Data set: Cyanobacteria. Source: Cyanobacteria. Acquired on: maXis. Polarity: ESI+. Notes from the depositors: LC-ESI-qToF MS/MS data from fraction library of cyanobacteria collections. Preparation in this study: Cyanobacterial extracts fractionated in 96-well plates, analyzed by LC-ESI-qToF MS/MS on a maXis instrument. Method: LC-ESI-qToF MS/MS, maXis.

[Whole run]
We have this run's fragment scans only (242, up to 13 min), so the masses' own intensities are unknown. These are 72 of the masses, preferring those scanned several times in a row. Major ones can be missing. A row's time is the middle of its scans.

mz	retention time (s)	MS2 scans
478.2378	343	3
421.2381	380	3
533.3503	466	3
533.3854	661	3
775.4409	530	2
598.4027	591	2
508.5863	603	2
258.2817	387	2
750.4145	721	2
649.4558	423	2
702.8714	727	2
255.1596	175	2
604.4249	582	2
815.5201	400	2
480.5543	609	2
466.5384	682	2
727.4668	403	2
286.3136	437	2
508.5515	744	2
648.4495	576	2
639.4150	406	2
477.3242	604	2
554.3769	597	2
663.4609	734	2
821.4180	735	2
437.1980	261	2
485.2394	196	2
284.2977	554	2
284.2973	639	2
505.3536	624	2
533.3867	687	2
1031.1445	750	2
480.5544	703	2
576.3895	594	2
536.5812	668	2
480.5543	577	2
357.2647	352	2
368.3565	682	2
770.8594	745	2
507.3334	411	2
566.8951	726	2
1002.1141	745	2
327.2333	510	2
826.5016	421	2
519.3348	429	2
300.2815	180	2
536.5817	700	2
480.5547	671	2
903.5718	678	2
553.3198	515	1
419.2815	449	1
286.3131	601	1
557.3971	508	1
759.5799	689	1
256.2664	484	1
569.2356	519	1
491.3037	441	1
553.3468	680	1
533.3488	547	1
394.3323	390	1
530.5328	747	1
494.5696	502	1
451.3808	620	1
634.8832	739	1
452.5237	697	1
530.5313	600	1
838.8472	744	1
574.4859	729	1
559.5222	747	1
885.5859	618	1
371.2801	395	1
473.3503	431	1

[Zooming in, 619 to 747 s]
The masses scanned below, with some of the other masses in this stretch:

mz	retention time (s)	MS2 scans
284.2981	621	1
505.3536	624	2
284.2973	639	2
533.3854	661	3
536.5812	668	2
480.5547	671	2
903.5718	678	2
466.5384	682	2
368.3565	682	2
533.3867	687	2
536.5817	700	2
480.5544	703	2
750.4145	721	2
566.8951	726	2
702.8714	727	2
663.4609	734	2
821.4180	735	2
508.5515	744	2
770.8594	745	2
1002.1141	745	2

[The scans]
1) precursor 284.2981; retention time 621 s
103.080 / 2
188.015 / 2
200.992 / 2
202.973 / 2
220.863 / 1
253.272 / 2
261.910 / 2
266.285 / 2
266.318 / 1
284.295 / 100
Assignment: Ion formula probably C18H38NO+. This scan alone may not settle the call.

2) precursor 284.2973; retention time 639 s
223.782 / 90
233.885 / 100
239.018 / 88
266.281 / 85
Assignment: Ion formula probably C18H38NO+.

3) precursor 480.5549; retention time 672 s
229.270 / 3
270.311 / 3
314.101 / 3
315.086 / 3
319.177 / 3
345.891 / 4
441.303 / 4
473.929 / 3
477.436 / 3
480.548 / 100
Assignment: Ion formula probably C33H70N+. This scan alone may not settle the call.

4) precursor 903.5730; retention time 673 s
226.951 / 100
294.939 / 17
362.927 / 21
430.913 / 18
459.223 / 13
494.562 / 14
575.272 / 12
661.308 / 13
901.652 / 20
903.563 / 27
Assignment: Ion formula probably C55H75N4O7+. This scan alone may not settle the call. Some main peaks are unassigned, so the spectrum may be mixed.

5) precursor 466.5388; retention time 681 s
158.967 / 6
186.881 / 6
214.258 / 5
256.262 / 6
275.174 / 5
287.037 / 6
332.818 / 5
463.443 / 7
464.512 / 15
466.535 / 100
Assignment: Ion formula probably C32H68N+. This scan alone may not settle the call.

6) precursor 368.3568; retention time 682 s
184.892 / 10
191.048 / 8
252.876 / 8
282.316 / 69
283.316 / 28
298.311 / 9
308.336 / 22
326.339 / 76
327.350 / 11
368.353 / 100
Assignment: Ion formula probably C23H46NO2+.
Peaks: 282.316: C19H40N+ (loss of C4H6O2); 298.311: C19H40NO+ (loss of C4H6O); 326.339: C21H44NO+ (loss of C2H2O); 368.353: C23H46NO2+ precursor

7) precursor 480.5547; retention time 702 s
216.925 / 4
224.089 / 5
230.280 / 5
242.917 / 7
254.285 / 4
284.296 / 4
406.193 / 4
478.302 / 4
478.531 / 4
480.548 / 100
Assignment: Ion formula probably C33H70N+. This scan alone may not settle the call.

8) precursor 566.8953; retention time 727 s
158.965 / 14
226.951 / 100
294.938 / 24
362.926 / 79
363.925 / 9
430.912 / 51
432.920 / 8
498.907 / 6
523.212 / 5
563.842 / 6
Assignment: Reads as inorganic or metal-containing ion.

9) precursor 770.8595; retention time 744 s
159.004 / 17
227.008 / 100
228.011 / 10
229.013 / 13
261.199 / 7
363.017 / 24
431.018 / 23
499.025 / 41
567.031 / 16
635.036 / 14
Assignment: Probably not a sample metabolite as such: salt cluster ion, C11H7O18F6Na10+. This scan alone may not settle the call.

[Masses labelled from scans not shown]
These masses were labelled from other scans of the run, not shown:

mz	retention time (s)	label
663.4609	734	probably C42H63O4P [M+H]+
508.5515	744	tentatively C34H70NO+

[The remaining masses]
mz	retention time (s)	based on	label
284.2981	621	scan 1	tentatively C18H38NO+
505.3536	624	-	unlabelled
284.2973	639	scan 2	tentatively C18H38NO+
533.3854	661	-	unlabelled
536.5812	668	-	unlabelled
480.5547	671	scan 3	tentatively C33H70N+
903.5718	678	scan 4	tentatively C55H75N4O7+ (the spectrum may be mixed)
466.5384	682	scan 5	tentatively C32H68N+
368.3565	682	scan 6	tentatively C23H46NO2+
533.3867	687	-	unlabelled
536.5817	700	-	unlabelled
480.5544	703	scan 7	tentatively C33H70N+
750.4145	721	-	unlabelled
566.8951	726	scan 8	probably an inorganic or metal-containing ion
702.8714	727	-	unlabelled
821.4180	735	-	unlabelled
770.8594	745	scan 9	probably a salt cluster ion
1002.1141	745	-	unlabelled